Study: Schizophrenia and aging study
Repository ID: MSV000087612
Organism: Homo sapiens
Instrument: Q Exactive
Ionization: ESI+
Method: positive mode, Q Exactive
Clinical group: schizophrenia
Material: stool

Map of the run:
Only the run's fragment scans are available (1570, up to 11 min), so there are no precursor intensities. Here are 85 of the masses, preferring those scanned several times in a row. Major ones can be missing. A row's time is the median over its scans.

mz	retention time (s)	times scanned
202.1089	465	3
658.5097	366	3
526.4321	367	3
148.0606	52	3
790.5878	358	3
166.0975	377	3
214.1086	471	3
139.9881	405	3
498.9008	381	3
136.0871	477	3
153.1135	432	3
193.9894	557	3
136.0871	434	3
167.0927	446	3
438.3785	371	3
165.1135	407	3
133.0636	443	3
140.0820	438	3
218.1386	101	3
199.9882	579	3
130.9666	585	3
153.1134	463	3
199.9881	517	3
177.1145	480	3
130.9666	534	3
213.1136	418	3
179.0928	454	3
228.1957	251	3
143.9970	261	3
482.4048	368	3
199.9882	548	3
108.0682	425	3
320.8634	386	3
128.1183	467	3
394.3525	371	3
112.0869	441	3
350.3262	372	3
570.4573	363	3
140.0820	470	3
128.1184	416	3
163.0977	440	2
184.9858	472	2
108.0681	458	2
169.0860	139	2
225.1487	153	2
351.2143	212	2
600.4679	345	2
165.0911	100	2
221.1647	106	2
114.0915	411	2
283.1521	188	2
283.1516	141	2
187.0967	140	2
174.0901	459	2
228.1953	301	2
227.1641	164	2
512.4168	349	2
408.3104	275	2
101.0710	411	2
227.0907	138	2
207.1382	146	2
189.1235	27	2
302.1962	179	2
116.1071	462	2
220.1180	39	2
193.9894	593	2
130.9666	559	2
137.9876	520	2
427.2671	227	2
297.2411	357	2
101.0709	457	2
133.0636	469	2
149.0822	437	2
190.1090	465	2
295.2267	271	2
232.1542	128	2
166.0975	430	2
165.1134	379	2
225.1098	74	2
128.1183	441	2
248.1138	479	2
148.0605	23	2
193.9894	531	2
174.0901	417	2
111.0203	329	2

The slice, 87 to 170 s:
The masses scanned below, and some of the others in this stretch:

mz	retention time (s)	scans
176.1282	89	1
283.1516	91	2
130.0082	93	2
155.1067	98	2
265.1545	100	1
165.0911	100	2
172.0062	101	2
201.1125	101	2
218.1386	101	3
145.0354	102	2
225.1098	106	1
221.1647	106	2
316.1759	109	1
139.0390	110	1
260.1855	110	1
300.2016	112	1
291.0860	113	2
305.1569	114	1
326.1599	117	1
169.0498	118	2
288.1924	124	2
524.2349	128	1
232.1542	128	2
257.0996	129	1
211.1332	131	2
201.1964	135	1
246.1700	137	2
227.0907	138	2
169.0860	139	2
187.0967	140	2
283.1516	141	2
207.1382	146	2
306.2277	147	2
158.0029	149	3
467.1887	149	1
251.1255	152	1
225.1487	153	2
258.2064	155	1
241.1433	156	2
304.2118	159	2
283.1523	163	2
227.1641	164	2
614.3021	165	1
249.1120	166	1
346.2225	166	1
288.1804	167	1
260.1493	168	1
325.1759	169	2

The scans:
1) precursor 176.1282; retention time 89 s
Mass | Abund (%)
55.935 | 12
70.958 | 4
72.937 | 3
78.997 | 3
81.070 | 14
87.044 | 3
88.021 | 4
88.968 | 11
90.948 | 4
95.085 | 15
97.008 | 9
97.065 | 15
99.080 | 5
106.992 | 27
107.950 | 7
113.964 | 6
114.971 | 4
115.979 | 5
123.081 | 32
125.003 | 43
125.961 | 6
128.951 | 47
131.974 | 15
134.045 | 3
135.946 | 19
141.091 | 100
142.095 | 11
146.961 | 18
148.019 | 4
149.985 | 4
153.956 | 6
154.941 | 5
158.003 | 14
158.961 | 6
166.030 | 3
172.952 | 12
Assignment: Ion C8H18NO3+, likely [M+NH4]+ of C8H14O3; structure open. Much of the strong signal is not assigned to this ion.

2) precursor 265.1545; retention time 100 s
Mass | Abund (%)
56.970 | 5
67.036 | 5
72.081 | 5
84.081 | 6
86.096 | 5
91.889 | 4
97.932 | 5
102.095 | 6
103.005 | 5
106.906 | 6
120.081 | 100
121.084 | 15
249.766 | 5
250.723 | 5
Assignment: Likely Phenylalanylvaline, CC(C)C(NC(=O)C(N)Cc1ccccc1)C(=O)O or a close isomer (C14H20N2O3, [M+H]+).
Peaks: m/z 72.081 C4H10N+ (loss of C10H11NO3); m/z 84.081 C5H10N+ (loss of C9H11NO3); m/z 86.096 C5H12N+ (loss of C9H9NO3); m/z 120.081 C8H10N+ (loss of C6H11NO3)

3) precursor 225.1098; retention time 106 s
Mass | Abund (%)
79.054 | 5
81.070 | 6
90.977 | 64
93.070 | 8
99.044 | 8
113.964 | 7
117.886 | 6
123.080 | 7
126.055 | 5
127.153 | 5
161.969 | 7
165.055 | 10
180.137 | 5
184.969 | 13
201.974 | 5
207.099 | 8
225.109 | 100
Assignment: Best ion formula, uncertain: C10H18NaO4+.

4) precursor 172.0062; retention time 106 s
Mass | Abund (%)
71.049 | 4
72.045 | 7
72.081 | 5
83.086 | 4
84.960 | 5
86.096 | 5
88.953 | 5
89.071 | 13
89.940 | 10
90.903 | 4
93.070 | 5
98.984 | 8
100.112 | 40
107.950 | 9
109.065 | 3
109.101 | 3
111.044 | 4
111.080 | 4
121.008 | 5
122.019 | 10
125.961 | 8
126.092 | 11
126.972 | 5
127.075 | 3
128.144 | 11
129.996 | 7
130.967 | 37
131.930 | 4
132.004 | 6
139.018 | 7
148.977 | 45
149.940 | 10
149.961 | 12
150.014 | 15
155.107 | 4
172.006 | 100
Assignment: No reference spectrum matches. No confident formula. Losses from the precursor: C2H2O to 129.996.

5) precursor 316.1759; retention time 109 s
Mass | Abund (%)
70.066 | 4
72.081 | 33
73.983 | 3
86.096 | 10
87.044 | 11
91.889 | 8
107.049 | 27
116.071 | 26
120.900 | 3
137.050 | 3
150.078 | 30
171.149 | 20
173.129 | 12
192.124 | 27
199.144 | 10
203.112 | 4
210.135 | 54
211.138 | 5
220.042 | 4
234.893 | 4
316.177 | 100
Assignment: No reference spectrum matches. No confident formula. Low-mass fragments fit 173.129 C8H17N2O2+, 171.149 C9H19N2O+, 150.078 C6H8N5+, 116.071 C5H10NO2+, 107.049 C7H7O+, 87.044 C4H7O2+, 86.096 C5H12N+, 72.081 C4H10N+, 70.066 C4H8N+. Possible markers: 86.096 (leucine or isoleucine immonium).

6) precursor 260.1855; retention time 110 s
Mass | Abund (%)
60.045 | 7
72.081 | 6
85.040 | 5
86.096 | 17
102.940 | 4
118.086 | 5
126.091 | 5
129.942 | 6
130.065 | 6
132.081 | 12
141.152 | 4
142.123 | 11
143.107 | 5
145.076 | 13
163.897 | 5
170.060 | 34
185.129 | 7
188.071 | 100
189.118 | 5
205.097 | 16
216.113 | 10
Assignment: Composition C13H26NO4+; not identified further. A better scan would help confirm this. Much of the strong signal is not assigned to this ion.

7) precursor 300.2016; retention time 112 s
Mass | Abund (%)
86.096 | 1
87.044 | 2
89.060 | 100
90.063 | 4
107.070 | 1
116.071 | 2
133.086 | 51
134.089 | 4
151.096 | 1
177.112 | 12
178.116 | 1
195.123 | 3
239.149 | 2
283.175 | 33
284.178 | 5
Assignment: C12H26O7, seen as [M+NH4]+; assigned to Hexaethylene glycol, OCCOCCOCCOCCOCCOCCO. Likely class: Organooxygen compounds.
Peaks: m/z 89.060 C4H9O2+ from *CCOCCO; m/z 133.086 C6H13O3+ from *CCOCCOCCO; m/z 283.175 C12H27O7+ (loss of NH3)
Ranked candidates for C12H26O7 [M+NH4]+: Hexaethylene glycol, OCCOCCOCCOCCOCCOCCO: 94%; none of these: 6%

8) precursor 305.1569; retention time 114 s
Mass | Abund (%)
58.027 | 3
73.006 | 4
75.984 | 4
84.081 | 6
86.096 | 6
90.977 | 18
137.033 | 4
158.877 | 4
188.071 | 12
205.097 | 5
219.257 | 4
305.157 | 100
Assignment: Comes out with scan 7, and together they fit one molecule, C12H26O7, as [M+NH4]+ there and [M+Na]+ here. Without that clue: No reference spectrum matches. No confident formula. Low-mass fragments fit 86.096 C5H12N+, 84.081 C5H10N+. Possible markers: 86.096 (leucine or isoleucine immonium), 84.081 (lysine or pipecolate immonium).

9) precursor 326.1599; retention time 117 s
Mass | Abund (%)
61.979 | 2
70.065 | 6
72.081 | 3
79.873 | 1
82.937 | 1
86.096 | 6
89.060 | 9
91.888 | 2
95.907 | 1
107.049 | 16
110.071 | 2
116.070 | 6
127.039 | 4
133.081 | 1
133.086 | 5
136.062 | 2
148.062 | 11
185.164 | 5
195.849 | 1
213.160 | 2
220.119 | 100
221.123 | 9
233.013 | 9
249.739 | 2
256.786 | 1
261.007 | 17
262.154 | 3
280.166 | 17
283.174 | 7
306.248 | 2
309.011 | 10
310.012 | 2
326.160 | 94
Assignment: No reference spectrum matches. No confident formula. Low-mass fragments fit 148.062 C6H6N5+, 133.086 C6H13O3+, 116.070 C5H10NO2+, 107.049 C7H7O+, 89.060 C4H9O2+, 86.096 C5H12N+, 70.065 C4H8N+.

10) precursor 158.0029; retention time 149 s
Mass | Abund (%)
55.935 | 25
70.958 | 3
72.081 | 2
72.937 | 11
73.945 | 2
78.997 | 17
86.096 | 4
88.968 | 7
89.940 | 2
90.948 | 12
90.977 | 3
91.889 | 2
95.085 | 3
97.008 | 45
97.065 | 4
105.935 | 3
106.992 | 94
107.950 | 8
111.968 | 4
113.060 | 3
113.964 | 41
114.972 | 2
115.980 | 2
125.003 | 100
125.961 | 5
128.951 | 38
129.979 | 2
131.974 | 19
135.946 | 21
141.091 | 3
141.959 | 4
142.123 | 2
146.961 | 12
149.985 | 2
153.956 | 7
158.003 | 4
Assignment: Reads as iron adduct ion (FeC5H10O2+). A better scan would help confirm this.

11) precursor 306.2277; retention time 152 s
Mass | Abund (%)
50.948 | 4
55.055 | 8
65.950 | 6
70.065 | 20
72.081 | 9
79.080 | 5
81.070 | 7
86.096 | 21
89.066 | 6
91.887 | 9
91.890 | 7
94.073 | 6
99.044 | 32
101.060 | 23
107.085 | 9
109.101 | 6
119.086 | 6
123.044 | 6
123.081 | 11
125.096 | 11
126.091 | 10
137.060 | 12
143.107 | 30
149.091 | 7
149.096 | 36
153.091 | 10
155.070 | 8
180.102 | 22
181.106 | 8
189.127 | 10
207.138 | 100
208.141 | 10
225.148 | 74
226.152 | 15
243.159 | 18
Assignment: Best ion formula, uncertain: C15H32NO5+.
Peaks: m/z 55.055 C4H7+; m/z 81.070 C6H9+; m/z 99.044 C5H7O2+; m/z 101.060 C5H9O2+; m/z 107.085 C8H11+; m/z 109.101 C8H13+; m/z 119.086 C9H11+; m/z 123.044 C7H7O2+; m/z 123.081 C8H11O+; m/z 125.096 C8H13O+; m/z 137.060 C8H9O2+; m/z 143.107 C8H15O2+ (loss of C7H17NO3); m/z 149.096 C10H13O+; m/z 153.091 C9H13O2+; m/z 155.070 C8H11O3+; m/z 189.127 C13H17O+; m/z 207.138 C13H19O2+; m/z 225.148 C13H21O3+; m/z 243.159 C13H23O4+

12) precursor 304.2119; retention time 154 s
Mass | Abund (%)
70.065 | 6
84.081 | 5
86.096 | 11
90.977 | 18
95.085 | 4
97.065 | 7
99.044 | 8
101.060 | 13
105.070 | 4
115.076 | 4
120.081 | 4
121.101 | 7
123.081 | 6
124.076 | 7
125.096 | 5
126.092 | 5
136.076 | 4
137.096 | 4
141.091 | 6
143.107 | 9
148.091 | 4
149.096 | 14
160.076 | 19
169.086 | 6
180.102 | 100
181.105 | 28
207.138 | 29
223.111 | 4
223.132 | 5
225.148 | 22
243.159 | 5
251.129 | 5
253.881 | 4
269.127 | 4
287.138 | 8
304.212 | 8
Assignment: Best ion formula, uncertain: C15H30NO5+. A better scan would help confirm this. Much of the strong signal is not assigned to this ion.

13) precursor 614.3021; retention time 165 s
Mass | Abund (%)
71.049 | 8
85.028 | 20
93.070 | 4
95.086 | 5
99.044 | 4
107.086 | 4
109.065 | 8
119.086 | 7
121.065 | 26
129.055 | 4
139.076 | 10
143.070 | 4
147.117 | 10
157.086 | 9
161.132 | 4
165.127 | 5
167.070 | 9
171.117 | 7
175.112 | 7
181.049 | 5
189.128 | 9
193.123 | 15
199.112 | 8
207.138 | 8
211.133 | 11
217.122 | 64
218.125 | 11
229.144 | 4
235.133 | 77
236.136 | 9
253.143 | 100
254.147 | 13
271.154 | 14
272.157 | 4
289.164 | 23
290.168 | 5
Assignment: Ion C26H48NO15+, likely [M+NH4]+ of C26H44O15; structure open.
Peaks: m/z 71.049 C4H7O+; m/z 85.028 C4H5O2+; m/z 95.086 C7H11+; m/z 109.065 C7H9O+; m/z 119.086 C9H11+; m/z 121.065 C8H9O+; m/z 129.055 C6H9O3+; m/z 139.076 C8H11O2+; m/z 143.070 C7H11O3+; m/z 147.117 C11H15+; m/z 157.086 C8H13O3+; m/z 161.132 C12H17+; m/z 165.127 C11H17O+; m/z 167.070 C9H11O3+; m/z 171.117 C13H15+; m/z 175.112 C12H15O+; m/z 181.049 C9H9O4+; m/z 189.128 C13H17O+; m/z 193.123 C12H17O2+; m/z 199.112 C14H15O+; m/z 207.138 C13H19O2+; m/z 211.133 C12H19O3+; m/z 217.122 C14H17O2+; m/z 229.144 C12H21O4+; m/z 235.133 C14H19O3+; m/z 253.143 C14H21O4+; m/z 271.154 C14H23O5+; m/z 289.164 C14H25O6+

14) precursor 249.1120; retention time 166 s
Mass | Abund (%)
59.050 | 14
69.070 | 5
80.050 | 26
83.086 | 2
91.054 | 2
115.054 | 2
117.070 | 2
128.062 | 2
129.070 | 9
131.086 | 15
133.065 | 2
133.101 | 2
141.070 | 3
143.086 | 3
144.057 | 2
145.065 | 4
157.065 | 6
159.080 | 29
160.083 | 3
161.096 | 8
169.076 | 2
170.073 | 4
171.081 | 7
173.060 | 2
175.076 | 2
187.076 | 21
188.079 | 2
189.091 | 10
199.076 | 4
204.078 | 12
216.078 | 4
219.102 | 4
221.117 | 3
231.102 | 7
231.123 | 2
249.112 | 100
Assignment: Composition C14H17O4+; not identified further.
Peaks: m/z 59.050 C3H7O+ (loss of C11H10O3); m/z 69.070 C5H9+ (loss of C9H8O4); m/z 83.086 C6H11+ (loss of C8H6O4); m/z 91.054 C7H7+ (loss of C7H10O4); m/z 115.054 C9H7+ (loss of C5H10O4); m/z 117.070 C9H9+ (loss of C5H8O4); m/z 129.070 C10H9+ (loss of C4H8O4); m/z 131.086 C10H11+ (loss of C4H6O4); m/z 133.065 C9H9O+ (loss of C5H8O3); m/z 133.101 C10H13+ (loss of C4H4O4); m/z 141.070 C11H9+ (loss of C3H8O4); m/z 143.086 C11H11+ (loss of C3H6O4); m/z 145.065 C10H9O+ (loss of C4H8O3); m/z 157.065 C11H9O+ (loss of C3H8O3); m/z 159.080 C11H11O+ (loss of C3H6O3); m/z 161.096 C11H13O+ (loss of C3H4O3); m/z 170.073 C12H10O+•; m/z 171.081 C12H11O+ (loss of C2H6O3); m/z 173.060 C11H9O2+ (loss of C3H8O2); m/z 175.076 C11H11O2+ (loss of C3H6O2); m/z 187.076 C12H11O2+ (loss of C2H6O2); m/z 189.091 C12H13O2+ (loss of C2H4O2); m/z 199.076 C13H11O2+; m/z 204.078 C12H12O3+•; m/z 216.078 C13H12O3+•; m/z 219.102 C13H15O3+ (loss of CH2O); m/z 221.117 C13H17O3+ (loss of CO); m/z 231.102 C14H15O3+ (loss of H2O); m/z 249.112 C14H17O4+ (precursor)

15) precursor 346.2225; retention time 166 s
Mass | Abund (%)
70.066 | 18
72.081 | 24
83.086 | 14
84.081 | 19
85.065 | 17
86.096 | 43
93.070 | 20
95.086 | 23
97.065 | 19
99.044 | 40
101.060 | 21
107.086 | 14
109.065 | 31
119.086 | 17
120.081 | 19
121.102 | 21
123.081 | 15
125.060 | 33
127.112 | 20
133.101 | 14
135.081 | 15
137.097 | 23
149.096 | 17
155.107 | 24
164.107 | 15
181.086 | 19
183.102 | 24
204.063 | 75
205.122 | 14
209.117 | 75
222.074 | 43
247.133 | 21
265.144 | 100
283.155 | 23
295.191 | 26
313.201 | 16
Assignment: Composition C17H32NO6+; not identified further.
Peaks: m/z 83.086 C6H11+; m/z 85.065 C5H9O+; m/z 93.070 C7H9+; m/z 95.086 C7H11+; m/z 97.065 C6H9O+; m/z 99.044 C5H7O2+; m/z 101.060 C5H9O2+; m/z 107.086 C8H11+; m/z 109.065 C7H9O+; m/z 119.086 C9H11+; m/z 121.102 C9H13+; m/z 123.081 C8H11O+; m/z 125.060 C7H9O2+; m/z 127.112 C8H15O+; m/z 133.101 C10H13+; m/z 135.081 C9H11O+; m/z 137.097 C9H13O+; m/z 149.096 C10H13O+; m/z 155.107 C9H15O2+ (loss of C8H17NO4); m/z 164.107 C10H14NO+; m/z 181.086 C10H13O3+; m/z 183.102 C10H15O3+ (loss of C7H17NO3); m/z 247.133 C15H19O3+; m/z 265.144 C15H21O4+; m/z 283.155 C15H23O5+

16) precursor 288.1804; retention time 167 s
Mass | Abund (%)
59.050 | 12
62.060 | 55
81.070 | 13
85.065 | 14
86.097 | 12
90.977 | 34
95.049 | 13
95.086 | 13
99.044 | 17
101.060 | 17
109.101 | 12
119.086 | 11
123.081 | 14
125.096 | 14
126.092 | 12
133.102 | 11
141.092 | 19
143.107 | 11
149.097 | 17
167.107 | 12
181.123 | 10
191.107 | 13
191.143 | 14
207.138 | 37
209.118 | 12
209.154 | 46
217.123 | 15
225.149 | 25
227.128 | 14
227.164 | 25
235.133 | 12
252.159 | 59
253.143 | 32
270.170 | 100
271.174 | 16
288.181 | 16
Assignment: Ion C14H26NO5+, likely [M+H]+ of C14H25NO5; structure open.
Peaks: m/z 59.050 C3H7O+; m/z 62.060 C2H8NO+; m/z 81.070 C6H9+; m/z 85.065 C5H9O+; m/z 86.097 C5H12N+; m/z 95.049 C6H7O+ (loss of C8H19NO4); m/z 95.086 C7H11+ (loss of C7H15NO5); m/z 99.044 C5H7O2+ (loss of C9H19NO3); m/z 101.060 C5H9O2+ (loss of C9H17NO3); m/z 109.101 C8H13+ (loss of C6H13NO5); m/z 119.086 C9H11+; m/z 123.081 C8H11O+ (loss of C6H15NO4); m/z 125.096 C8H13O+ (loss of C6H13NO4); m/z 126.092 C7H12NO+ (loss of C7H14O4); m/z 133.102 C10H13+; m/z 141.092 C8H13O2+ (loss of C6H13NO3); m/z 143.107 C8H15O2+ (loss of C6H11NO3); m/z 149.097 C10H13O+; m/z 167.107 C10H15O2+ (loss of C4H11NO3); m/z 181.123 C11H17O2+ (loss of C3H9NO3); m/z 191.107 C12H15O2+; m/z 191.143 C13H19O+; m/z 207.138 C13H19O2+; m/z 209.118 C12H17O3+; m/z 209.154 C13H21O2+ (loss of CH5NO3); m/z 217.123 C14H17O2+; m/z 225.149 C13H21O3+ (loss of CH5NO2); m/z 227.128 C12H19O4+ (loss of C2H7NO); m/z 227.164 C13H23O3+ (loss of CH3NO2); m/z 235.133 C14H19O3+ (loss of 2 H2O + NH3); m/z 252.159 C14H22NO3+ (loss of 2 H2O); m/z 253.143 C14H21O4+ (loss of H2O + NH3); m/z 270.170 C14H24NO4+ (loss of H2O); m/z 288.181 C14H26NO5+ (precursor)

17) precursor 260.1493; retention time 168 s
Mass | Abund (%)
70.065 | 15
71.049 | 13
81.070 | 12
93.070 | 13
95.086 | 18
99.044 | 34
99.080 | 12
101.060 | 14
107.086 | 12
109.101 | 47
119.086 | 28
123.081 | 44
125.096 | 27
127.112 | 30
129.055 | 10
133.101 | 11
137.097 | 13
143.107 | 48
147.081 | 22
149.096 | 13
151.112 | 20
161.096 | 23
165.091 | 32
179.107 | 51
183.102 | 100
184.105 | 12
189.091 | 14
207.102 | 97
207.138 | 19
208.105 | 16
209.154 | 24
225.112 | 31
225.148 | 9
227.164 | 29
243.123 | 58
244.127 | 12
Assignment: Composition C12H22NO5+; not identified further.
Peaks: m/z 71.049 C4H7O+ (loss of C8H15NO4); m/z 81.070 C6H9+ (loss of C6H13NO5); m/z 93.070 C7H9+ (loss of C5H13NO5); m/z 95.086 C7H11+ (loss of C5H11NO5); m/z 99.044 C5H7O2+ (loss of C7H15NO3); m/z 99.080 C6H11O+ (loss of C6H11NO4); m/z 101.060 C5H9O2+ (loss of C7H13NO3); m/z 107.086 C8H11+ (loss of C4H11NO5); m/z 109.101 C8H13+ (loss of C4H9NO5); m/z 119.086 C9H11+; m/z 123.081 C8H11O+ (loss of C4H11NO4); m/z 125.096 C8H13O+ (loss of C4H9NO4); m/z 127.112 C8H15O+ (loss of C4H7NO4); m/z 129.055 C6H9O3+ (loss of C6H13NO2); m/z 133.101 C10H13+; m/z 137.097 C9H13O+ (loss of C3H9NO4); m/z 143.107 C8H15O2+ (loss of C4H7NO3); m/z 147.081 C10H11O+; m/z 149.096 C10H13O+; m/z 151.112 C10H15O+ (loss of C2H7NO4); m/z 161.096 C11H13O+; m/z 165.091 C10H13O2+; m/z 179.107 C11H15O2+; m/z 183.102 C10H15O3+ (loss of C2H7NO2); m/z 189.091 C12H13O2+; m/z 207.102 C12H15O3+ (loss of 2 H2O + NH3); m/z 225.112 C12H17O4+ (loss of H2O + NH3); m/z 243.123 C12H19O5+ (loss of NH3)

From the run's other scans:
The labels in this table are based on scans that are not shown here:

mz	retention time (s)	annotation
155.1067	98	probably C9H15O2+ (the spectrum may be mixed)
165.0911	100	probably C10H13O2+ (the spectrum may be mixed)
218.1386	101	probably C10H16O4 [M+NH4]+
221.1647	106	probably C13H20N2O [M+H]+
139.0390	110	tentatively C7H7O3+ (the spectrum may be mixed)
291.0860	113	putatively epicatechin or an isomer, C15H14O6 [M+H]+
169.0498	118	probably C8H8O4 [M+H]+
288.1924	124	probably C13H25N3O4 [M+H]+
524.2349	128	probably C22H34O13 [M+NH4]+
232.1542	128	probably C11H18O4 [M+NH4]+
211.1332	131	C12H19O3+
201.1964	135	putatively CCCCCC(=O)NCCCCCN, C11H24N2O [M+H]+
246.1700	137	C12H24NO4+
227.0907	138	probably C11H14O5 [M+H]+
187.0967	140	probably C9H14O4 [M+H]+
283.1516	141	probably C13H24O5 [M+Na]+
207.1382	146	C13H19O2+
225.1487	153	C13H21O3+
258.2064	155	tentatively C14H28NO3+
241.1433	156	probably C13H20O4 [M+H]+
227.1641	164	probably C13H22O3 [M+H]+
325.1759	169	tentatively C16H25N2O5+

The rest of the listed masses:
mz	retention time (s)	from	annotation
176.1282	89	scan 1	probably C8H14O3 [M+NH4]+ (the spectrum may be mixed)
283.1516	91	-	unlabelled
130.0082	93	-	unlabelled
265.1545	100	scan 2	likely Phenylalanylvaline or an isomer, C14H20N2O3 [M+H]+
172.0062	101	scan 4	unlabelled
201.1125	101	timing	probably [M+H]+ of the molecule that gives 218.1386 (C10H16O4)
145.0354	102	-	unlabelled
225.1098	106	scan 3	tentatively C10H18NaO4+
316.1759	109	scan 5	unlabelled
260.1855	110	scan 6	probably C13H26NO4+ (the spectrum may be mixed)
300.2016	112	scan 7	Hexaethylene glycol, C12H26O7 [M+NH4]+, usually a lab contaminant
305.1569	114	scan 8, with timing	probably [M+Na]+ of the molecule that gives 300.2016 (Hexaethylene glycol), usually a lab contaminant
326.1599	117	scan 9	unlabelled
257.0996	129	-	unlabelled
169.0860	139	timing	probably [M+H-H2O]+ of the molecule that gives 187.0967 (C9H14O4)
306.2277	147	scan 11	tentatively C15H32NO5+
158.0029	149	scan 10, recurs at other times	probably an iron adduct ion (perhaps background, or a peak's tail)
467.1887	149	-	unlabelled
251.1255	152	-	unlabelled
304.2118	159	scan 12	tentatively C15H30NO5+ (the spectrum may be mixed)
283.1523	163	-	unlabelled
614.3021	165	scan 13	probably C26H44O15 [M+NH4]+
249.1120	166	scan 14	C14H17O4+
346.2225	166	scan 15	C17H32NO6+
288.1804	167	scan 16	probably C14H25NO5 [M+H]+
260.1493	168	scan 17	C12H22NO5+

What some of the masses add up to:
- At 101 s, 2 masses probably come from one molecule, C10H16O4: 218.1386 [M+NH4]+ and 201.1125 [M+H]+.
- At 112 s, 2 masses probably come from one molecule, Hexaethylene glycol (C12H26O7), usually a lab contaminant: 300.2016 [M+NH4]+ and 305.1569 [M+Na]+.
- At 140 s, 2 masses probably come from one molecule, C9H14O4: 187.0967 [M+H]+ and 169.0860 [M+H-H2O]+.